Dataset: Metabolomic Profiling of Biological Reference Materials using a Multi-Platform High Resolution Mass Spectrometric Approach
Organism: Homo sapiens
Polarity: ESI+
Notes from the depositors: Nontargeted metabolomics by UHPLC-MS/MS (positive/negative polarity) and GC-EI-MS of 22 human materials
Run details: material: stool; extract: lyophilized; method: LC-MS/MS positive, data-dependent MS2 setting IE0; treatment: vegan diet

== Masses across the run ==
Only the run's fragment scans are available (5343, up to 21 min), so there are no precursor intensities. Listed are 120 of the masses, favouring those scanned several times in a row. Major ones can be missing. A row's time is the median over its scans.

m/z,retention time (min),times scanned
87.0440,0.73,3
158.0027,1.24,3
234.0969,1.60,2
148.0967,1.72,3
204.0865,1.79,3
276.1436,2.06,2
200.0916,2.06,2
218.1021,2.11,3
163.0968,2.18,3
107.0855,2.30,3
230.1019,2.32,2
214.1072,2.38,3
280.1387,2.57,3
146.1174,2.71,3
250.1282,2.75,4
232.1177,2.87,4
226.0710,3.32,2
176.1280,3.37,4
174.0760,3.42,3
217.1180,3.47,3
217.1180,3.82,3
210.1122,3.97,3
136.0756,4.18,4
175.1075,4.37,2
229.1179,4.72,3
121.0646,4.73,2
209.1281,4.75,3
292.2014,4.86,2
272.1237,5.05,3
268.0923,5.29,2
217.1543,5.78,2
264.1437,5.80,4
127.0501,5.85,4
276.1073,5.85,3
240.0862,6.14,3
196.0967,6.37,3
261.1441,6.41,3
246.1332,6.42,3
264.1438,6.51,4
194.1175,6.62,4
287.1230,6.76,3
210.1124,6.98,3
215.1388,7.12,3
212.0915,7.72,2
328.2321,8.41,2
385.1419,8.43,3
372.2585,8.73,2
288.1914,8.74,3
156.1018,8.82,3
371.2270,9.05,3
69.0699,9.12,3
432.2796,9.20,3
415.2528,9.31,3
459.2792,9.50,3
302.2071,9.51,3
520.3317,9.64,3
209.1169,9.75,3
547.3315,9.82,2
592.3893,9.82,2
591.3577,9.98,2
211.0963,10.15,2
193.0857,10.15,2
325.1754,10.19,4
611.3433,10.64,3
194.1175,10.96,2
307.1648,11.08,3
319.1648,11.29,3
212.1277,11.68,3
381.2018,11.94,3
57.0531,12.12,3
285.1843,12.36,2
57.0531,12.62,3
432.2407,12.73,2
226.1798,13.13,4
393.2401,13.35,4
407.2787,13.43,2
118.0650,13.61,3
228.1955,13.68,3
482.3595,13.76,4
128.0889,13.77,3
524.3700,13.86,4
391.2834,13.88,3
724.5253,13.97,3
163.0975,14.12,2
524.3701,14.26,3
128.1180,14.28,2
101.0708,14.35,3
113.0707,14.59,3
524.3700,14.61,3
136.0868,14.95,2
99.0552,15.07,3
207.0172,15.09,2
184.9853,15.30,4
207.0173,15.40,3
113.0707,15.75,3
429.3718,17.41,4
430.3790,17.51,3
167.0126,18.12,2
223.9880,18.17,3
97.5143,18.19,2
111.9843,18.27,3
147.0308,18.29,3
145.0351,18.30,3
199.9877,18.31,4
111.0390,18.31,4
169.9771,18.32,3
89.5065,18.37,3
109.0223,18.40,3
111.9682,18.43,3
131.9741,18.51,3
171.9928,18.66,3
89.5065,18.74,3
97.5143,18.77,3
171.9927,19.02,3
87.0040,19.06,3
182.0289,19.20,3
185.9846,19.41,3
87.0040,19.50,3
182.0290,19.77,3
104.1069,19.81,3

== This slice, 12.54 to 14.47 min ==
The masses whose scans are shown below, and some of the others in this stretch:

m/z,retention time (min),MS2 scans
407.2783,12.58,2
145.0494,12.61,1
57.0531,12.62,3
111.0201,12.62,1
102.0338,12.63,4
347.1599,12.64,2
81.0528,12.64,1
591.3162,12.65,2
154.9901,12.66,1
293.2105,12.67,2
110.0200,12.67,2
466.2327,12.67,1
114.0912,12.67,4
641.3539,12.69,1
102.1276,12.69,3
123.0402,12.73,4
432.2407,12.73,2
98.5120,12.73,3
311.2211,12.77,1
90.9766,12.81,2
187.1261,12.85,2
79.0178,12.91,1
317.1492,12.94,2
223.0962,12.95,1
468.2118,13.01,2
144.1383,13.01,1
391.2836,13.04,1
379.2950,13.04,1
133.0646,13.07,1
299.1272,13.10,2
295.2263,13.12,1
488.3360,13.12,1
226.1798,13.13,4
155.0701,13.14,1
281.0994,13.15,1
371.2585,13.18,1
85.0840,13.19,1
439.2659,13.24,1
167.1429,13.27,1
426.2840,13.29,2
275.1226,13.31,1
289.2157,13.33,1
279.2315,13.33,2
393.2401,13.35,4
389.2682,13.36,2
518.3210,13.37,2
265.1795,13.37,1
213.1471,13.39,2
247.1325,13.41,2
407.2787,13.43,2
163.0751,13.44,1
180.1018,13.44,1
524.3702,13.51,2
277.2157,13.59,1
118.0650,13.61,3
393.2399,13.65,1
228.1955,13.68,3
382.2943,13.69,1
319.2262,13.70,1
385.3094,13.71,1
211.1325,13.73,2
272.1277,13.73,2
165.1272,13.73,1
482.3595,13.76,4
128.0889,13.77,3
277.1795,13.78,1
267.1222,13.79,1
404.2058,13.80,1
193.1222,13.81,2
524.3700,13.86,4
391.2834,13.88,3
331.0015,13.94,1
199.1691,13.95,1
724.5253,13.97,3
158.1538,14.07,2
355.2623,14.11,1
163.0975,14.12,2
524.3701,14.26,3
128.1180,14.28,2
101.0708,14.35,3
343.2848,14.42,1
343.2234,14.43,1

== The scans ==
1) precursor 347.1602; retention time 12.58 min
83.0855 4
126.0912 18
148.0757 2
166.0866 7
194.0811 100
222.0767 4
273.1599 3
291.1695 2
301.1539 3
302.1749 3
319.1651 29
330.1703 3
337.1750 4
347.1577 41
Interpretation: Ion formula probably C18H23N2O5+.
Fragment ions: 126.0912 C7H12NO+; 166.0866 C9H12NO2+ (loss of C9H11NO3); 194.0811 C10H12NO3+ (loss of C8H11NO2); 319.1651 C17H23N2O4+ (loss of CO); 347.1577 C18H23N2O5+ (precursor)

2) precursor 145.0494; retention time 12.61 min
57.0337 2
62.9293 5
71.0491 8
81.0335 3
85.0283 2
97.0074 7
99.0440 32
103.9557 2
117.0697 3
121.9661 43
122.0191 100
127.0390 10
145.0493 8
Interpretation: Composition C6H9O4+; not identified further. May be an in-source fragment. Much of the strong signal is not assigned to this ion.

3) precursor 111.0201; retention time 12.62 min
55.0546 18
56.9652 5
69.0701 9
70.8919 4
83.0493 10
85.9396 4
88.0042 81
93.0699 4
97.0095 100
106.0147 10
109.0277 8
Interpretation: Ion formula probably C4H8KO+. This ion alone may not settle the call. Much of the strong signal is not assigned to this ion.

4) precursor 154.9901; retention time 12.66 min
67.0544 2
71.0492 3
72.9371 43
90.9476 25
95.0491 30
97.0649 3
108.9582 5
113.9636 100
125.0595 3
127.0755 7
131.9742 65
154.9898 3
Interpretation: Likely inorganic or metal-containing ion.

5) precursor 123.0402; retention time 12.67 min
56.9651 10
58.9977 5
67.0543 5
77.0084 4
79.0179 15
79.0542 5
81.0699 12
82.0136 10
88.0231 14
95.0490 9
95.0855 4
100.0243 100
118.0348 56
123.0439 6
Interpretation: Probably not a sample metabolite as such: magnesium adduct ion, MgC4H7N2O+.

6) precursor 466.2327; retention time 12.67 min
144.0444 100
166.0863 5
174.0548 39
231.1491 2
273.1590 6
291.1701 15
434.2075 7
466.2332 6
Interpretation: Candidate ion formulas, none certain: C26H32N3O5+ 0.79. The first would be C26H31N3O5 as [M+H]+. Assuming C26H32N3O5+: assigned product ions: 434.2075 C25H28N3O4+, 291.1701 C16H23N2O3+, 273.1590 C16H21N2O2+, 174.0548 C10H8NO2+, 166.0863 C9H12NO2+, 144.0444 C9H6NO+.

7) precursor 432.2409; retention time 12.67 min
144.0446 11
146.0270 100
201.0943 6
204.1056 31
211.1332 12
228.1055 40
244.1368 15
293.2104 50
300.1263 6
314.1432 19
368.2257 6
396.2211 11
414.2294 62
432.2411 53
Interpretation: C21H38NO6S+; most likely C21H37NO6S as [M+H]+. No structure assigned.
Fragment ions: 144.0446 C9H6NO+; 146.0270 C5H8NO2S+; 201.0943 C10H17O2S+; 204.1056 C9H18NO2S+; 211.1332 C12H19O3+; 228.1055 C11H18NO2S+; 244.1368 C12H22NO2S+ (loss of C9H16O4); 293.2104 C18H29O3+ (loss of C3H9NO3S); 300.1263 C14H22NO4S+ (loss of C7H16O2); 368.2257 C20H34NO3S+ (loss of CH2O2 + H2O); 396.2211 C21H34NO4S+ (loss of 2 H2O); 414.2294 C21H36NO5S+ (loss of H2O); 432.2411 C21H38NO6S+ (precursor)

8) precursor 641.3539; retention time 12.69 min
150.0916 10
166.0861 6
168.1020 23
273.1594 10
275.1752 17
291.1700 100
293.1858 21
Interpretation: Fragments with one fitting formula: 168.1020 C9H14NO2+, 150.0916 C9H12NO+. Candidate ion formulas, none certain: C34H49N4O8+ 0.28.

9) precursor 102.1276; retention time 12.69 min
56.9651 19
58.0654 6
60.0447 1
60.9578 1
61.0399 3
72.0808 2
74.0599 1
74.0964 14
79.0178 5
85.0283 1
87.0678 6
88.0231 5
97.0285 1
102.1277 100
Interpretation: Ion formula probably C6H16N+.

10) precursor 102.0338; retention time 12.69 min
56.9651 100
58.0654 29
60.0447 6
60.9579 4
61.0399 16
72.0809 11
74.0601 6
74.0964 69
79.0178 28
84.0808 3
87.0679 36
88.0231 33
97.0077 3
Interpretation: No confident match or formula.

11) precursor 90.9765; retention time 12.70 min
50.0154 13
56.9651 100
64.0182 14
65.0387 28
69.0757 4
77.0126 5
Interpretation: Unassigned.

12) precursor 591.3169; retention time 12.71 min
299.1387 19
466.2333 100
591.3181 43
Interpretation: C33H43N4O6+; most likely C33H42N4O6 as [M+H]+. No structure assigned.
Candidates for C33H42N4O6 [M+H]+, with the chance of each: CC(CO)N1CC(C(=O)O)C(CN(C)C(=O)NC2CCCCC2)OCc2ccccc2-c2c(n(C)c3ccccc23)C1=O (in silico), p=10%; none of these, p=90%
Fragment ions: 299.1387 C17H19N2O3+; 466.2333 C26H32N3O5+ (loss of C7H11NO); 591.3181 C33H43N4O6+ (precursor)

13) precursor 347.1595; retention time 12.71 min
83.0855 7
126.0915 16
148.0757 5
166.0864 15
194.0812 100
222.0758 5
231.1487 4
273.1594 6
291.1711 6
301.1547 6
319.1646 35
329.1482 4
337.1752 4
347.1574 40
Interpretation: Ion formula probably C18H23N2O5+.
Fragment ions: 83.0855 C6H11+; 126.0915 C7H12NO+; 148.0757 C9H10NO+ (loss of C9H13NO4); 166.0864 C9H12NO2+ (loss of C9H11NO3); 194.0812 C10H12NO3+ (loss of C8H11NO2); 222.0758 C11H12NO4+ (loss of C7H11NO); 273.1594 C16H21N2O2+ (loss of C2H2O3); 291.1711 C16H23N2O3+ (loss of C2O2); 301.1547 C17H21N2O3+ (loss of CH2O2); 319.1646 C17H23N2O4+ (loss of CO); 347.1574 C18H23N2O5+ (precursor)

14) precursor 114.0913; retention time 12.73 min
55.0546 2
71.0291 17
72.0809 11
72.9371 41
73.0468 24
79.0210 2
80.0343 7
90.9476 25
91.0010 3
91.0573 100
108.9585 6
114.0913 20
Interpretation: Composition C6H12NO+; not identified further. This ion alone may not settle the call. Much of the strong signal is not assigned to this ion.

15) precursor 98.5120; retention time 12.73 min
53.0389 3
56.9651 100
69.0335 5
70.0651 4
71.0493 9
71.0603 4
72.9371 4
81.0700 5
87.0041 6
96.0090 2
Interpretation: Not annotated.

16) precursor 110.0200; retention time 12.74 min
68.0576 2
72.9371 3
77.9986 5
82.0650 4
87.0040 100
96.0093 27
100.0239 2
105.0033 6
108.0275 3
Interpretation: Likely inorganic or metal-containing ion.

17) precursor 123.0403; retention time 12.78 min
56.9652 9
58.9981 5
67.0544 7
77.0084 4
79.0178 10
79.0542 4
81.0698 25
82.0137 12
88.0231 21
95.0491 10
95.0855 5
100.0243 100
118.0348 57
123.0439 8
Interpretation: Probably not a sample metabolite as such: magnesium adduct ion, MgC4H7N2O+.

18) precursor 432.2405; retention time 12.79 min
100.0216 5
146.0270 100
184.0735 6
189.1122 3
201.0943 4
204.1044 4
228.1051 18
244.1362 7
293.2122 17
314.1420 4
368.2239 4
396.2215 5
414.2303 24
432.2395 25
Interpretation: C21H38NO6S+; most likely C21H37NO6S as [M+H]+. No structure assigned. This scan alone may not settle the call.
Fragment ions: 100.0216 C4H6NS+; 146.0270 C5H8NO2S+; 201.0943 C10H17O2S+; 228.1051 C11H18NO2S+; 244.1362 C12H22NO2S+ (loss of C9H16O4); 314.1420 C15H24NO4S+ (loss of C6H14O2); 368.2239 C20H34NO3S+ (loss of CH2O2 + H2O); 396.2215 C21H34NO4S+ (loss of 2 H2O); 414.2303 C21H36NO5S+ (loss of H2O); 432.2395 C21H38NO6S+ (precursor)

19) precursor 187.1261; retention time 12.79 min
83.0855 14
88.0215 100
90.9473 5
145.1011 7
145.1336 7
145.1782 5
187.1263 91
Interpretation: Likely 3-cyclohexyl-1,1-dimethylthiourea, CN(C)C(=S)NC1CCCCC1 (C9H18N2S, [M+H]+).
Candidates for C9H18N2S [M+H]+, with the chance of each: 3-cyclohexyl-1,1-dimethylthiourea, CN(C)C(=S)NC1CCCCC1, p=74%; none of these, p=26%
Fragment ions: 83.0855 C6H11+ (*C1CCCCC1); 88.0215 C3H6NS+ (loss of C6H13N); 187.1263 C9H19N2S+ (precursor)

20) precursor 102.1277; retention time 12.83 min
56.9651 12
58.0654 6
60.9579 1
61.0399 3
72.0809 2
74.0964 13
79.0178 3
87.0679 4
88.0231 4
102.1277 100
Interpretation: C6H16N+; most likely C6H15N as [M+H]+. No structure assigned.

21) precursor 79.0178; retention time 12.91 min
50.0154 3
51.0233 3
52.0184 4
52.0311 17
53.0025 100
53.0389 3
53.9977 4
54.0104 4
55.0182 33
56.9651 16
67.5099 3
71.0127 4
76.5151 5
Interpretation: Composition C5H3O+; not identified further. May be an in-source fragment.
Fragment ions: 53.0025 C3HO+ (loss of C2H2)

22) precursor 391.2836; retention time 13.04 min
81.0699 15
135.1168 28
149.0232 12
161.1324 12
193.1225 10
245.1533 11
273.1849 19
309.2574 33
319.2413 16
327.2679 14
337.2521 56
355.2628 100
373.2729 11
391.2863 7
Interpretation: Composition C24H39O4+; not identified further. Likely class: Steroids and steroid derivatives.
Fragment ions: 81.0699 C6H9+; 135.1168 C10H15+; 149.0232 C8H5O3+; 161.1324 C12H17+; 193.1225 C12H17O2+ (loss of C12H22O2); 245.1533 C16H21O2+ (loss of C8H18O2); 273.1849 C18H25O2+ (loss of C6H14O2); 309.2574 C23H33+; 319.2413 C24H31+; 327.2679 C23H35O+ (loss of CH2O2 + H2O); 337.2521 C24H33O+ (loss of 3 H2O); 355.2628 C24H35O2+ (loss of 2 H2O); 373.2729 C24H37O3+ (loss of H2O); 391.2863 C24H39O4+ (precursor)

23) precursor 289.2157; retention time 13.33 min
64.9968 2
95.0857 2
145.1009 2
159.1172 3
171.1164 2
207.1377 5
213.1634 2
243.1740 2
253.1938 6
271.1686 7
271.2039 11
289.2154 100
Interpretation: C19H29O2+; most likely C19H28O2 as [M+H]+. No structure assigned.

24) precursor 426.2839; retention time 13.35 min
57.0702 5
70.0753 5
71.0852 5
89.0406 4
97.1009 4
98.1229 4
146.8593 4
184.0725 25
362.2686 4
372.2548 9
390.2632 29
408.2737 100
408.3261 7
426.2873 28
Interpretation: Ion formula probably C23H40NO6+.
Fragment ions: 57.0702 C4H9+; 71.0852 C5H11+; 97.1009 C7H13+; 390.2632 C23H36NO4+ (loss of 2 H2O); 408.2737 C23H38NO5+ (loss of H2O); 426.2873 C23H40NO6+ (precursor)

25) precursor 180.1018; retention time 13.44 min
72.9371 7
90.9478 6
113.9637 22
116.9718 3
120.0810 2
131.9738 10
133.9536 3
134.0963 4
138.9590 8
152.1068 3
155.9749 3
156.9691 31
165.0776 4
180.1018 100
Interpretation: C10H14NO2+; most likely C10H13NO2 as [M+H]+. No structure assigned.

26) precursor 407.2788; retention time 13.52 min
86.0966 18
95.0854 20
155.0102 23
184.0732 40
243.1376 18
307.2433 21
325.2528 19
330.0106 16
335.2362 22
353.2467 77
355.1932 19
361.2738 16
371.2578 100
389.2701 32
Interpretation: Precursor loses 2 H2O to 371.2578, CH2O2 to 361.2738, 3 H2O to 353.2467. Fragments with one fitting formula: 95.0854 C7H11+, 86.0966 C5H12N+.

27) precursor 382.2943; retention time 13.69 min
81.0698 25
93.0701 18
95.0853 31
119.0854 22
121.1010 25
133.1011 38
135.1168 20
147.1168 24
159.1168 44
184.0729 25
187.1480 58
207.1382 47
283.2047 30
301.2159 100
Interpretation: C22H40NO4+; most likely C22H36O4 as [M+NH4]+. No structure assigned.
Fragment ions: 81.0698 C6H9+; 93.0701 C7H9+; 95.0853 C7H11+; 119.0854 C9H11+; 121.1010 C9H13+; 133.1011 C10H13+; 135.1168 C10H15+; 147.1168 C11H15+; 159.1168 C12H15+; 187.1480 C14H19+; 207.1382 C13H19O2+ (loss of C9H21NO2); 283.2047 C20H27O+; 301.2159 C20H29O2+

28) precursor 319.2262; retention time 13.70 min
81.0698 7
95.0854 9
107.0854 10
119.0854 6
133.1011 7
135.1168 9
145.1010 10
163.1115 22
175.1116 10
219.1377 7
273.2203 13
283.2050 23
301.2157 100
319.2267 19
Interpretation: Composition C20H31O3+; not identified further.
Fragment ions: 81.0698 C6H9+; 95.0854 C7H11+; 107.0854 C8H11+; 119.0854 C9H11+; 133.1011 C10H13+ (loss of C10H18O3); 135.1168 C10H15+ (loss of C10H16O3); 145.1010 C11H13+ (loss of C9H18O3); 163.1115 C11H15O+ (loss of C9H16O2); 175.1116 C12H15O+ (loss of C8H16O2); 219.1377 C14H19O2+ (loss of C6H12O); 273.2203 C19H29O+ (loss of CH2O2); 283.2050 C20H27O+ (loss of 2 H2O); 301.2157 C20H29O2+ (loss of H2O); 319.2267 C20H31O3+ (precursor)

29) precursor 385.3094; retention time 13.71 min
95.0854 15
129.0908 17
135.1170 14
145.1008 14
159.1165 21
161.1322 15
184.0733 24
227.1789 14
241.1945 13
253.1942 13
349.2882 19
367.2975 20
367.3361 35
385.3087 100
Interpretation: Precursor loses 2 H2O to 349.2882. Fragments with one fitting formula: 161.1322 C12H17+, 159.1165 C12H15+, 145.1008 C11H13+, 135.1170 C10H15+, 129.0908 C7H13O2+, 95.0854 C7H11+.

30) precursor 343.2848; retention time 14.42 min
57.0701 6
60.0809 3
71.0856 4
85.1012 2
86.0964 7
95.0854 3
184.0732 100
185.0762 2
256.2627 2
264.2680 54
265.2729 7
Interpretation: Fragments with one fitting formula: 86.0964 C5H12N+, 57.0701 C4H9+.

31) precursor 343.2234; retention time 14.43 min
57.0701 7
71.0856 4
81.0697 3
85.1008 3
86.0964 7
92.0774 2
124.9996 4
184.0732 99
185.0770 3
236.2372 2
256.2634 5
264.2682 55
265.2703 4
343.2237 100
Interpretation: Fragments with one fitting formula: 86.0964 C5H12N+, 57.0701 C4H9+.

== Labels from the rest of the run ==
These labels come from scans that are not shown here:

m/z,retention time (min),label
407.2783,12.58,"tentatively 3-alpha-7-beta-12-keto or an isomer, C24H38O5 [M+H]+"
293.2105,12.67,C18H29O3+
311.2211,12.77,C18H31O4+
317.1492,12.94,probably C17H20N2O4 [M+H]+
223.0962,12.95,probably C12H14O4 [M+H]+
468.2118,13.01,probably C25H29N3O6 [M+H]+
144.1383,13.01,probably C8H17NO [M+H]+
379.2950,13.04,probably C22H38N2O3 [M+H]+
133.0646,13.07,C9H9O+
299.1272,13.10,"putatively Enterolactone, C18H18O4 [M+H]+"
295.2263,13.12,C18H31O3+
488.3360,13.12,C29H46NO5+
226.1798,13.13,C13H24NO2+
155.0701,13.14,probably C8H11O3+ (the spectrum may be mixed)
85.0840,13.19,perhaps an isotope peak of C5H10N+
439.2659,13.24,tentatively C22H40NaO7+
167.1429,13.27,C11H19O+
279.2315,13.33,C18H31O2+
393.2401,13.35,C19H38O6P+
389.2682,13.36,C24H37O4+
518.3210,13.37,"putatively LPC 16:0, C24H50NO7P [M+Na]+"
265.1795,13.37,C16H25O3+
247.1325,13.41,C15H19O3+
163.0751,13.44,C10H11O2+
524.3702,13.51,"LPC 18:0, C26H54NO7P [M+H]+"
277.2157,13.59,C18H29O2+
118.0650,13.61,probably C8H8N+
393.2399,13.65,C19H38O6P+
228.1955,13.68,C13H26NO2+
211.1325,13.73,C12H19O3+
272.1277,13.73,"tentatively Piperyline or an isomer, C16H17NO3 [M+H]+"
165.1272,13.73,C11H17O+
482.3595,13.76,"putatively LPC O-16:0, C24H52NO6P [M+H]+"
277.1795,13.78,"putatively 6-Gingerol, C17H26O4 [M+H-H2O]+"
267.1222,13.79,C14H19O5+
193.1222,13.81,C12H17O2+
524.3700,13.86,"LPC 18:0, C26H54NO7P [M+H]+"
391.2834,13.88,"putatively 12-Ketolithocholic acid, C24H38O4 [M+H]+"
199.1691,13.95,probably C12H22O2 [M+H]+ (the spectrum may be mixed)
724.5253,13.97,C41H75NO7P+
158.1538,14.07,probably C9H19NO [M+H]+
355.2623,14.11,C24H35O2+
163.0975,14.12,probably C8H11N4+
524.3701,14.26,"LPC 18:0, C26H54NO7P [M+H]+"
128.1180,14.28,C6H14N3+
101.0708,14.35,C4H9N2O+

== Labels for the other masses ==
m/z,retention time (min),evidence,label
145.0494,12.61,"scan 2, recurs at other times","probably C6H9O4+ (the spectrum may be mixed) (perhaps background, or a peak's tail)"
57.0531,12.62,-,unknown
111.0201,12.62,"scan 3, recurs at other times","tentatively C4H8KO+ (the spectrum may be mixed) (perhaps background, or a peak's tail)"
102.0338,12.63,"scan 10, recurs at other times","unknown (perhaps background, or a peak's tail)"
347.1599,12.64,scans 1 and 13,tentatively C18H23N2O5+
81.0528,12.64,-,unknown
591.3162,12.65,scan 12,probably C33H42N4O6 [M+H]+
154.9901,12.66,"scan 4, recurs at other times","probably an inorganic or metal-containing ion (perhaps background, or a peak's tail)"
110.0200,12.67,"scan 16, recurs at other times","probably an inorganic or metal-containing ion (perhaps background, or a peak's tail)"
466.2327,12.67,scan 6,unknown
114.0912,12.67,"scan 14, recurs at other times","probably C6H12NO+ (the spectrum may be mixed) (perhaps background, or a peak's tail)"
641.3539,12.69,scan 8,unknown
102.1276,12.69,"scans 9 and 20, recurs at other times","probably C6H15N [M+H]+ (perhaps background, or a peak's tail)"
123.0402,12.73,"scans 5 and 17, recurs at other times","probably a magnesium adduct ion (perhaps background, or a peak's tail)"
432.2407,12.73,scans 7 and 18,probably C21H37NO6S [M+H]+
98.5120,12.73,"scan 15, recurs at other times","unknown (perhaps background, or a peak's tail)"
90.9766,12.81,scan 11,unknown
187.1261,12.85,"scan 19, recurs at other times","likely 3-cyclohexyl-1,1-dimethylthiourea, C9H18N2S [M+H]+ (perhaps background, or a peak's tail)"
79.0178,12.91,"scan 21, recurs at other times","probably C5H3O+ (perhaps background, or a peak's tail)"
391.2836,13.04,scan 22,C24H39O4+
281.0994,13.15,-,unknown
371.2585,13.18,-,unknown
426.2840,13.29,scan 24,tentatively C23H40NO6+
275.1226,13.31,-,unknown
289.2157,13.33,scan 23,probably C19H28O2 [M+H]+
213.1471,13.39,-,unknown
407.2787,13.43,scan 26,unknown
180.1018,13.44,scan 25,probably C10H13NO2 [M+H]+
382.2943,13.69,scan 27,probably C22H36O4 [M+NH4]+
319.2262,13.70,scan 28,C20H31O3+
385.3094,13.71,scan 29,unknown
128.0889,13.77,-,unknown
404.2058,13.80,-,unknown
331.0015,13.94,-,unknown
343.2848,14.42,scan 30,unknown
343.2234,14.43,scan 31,unknown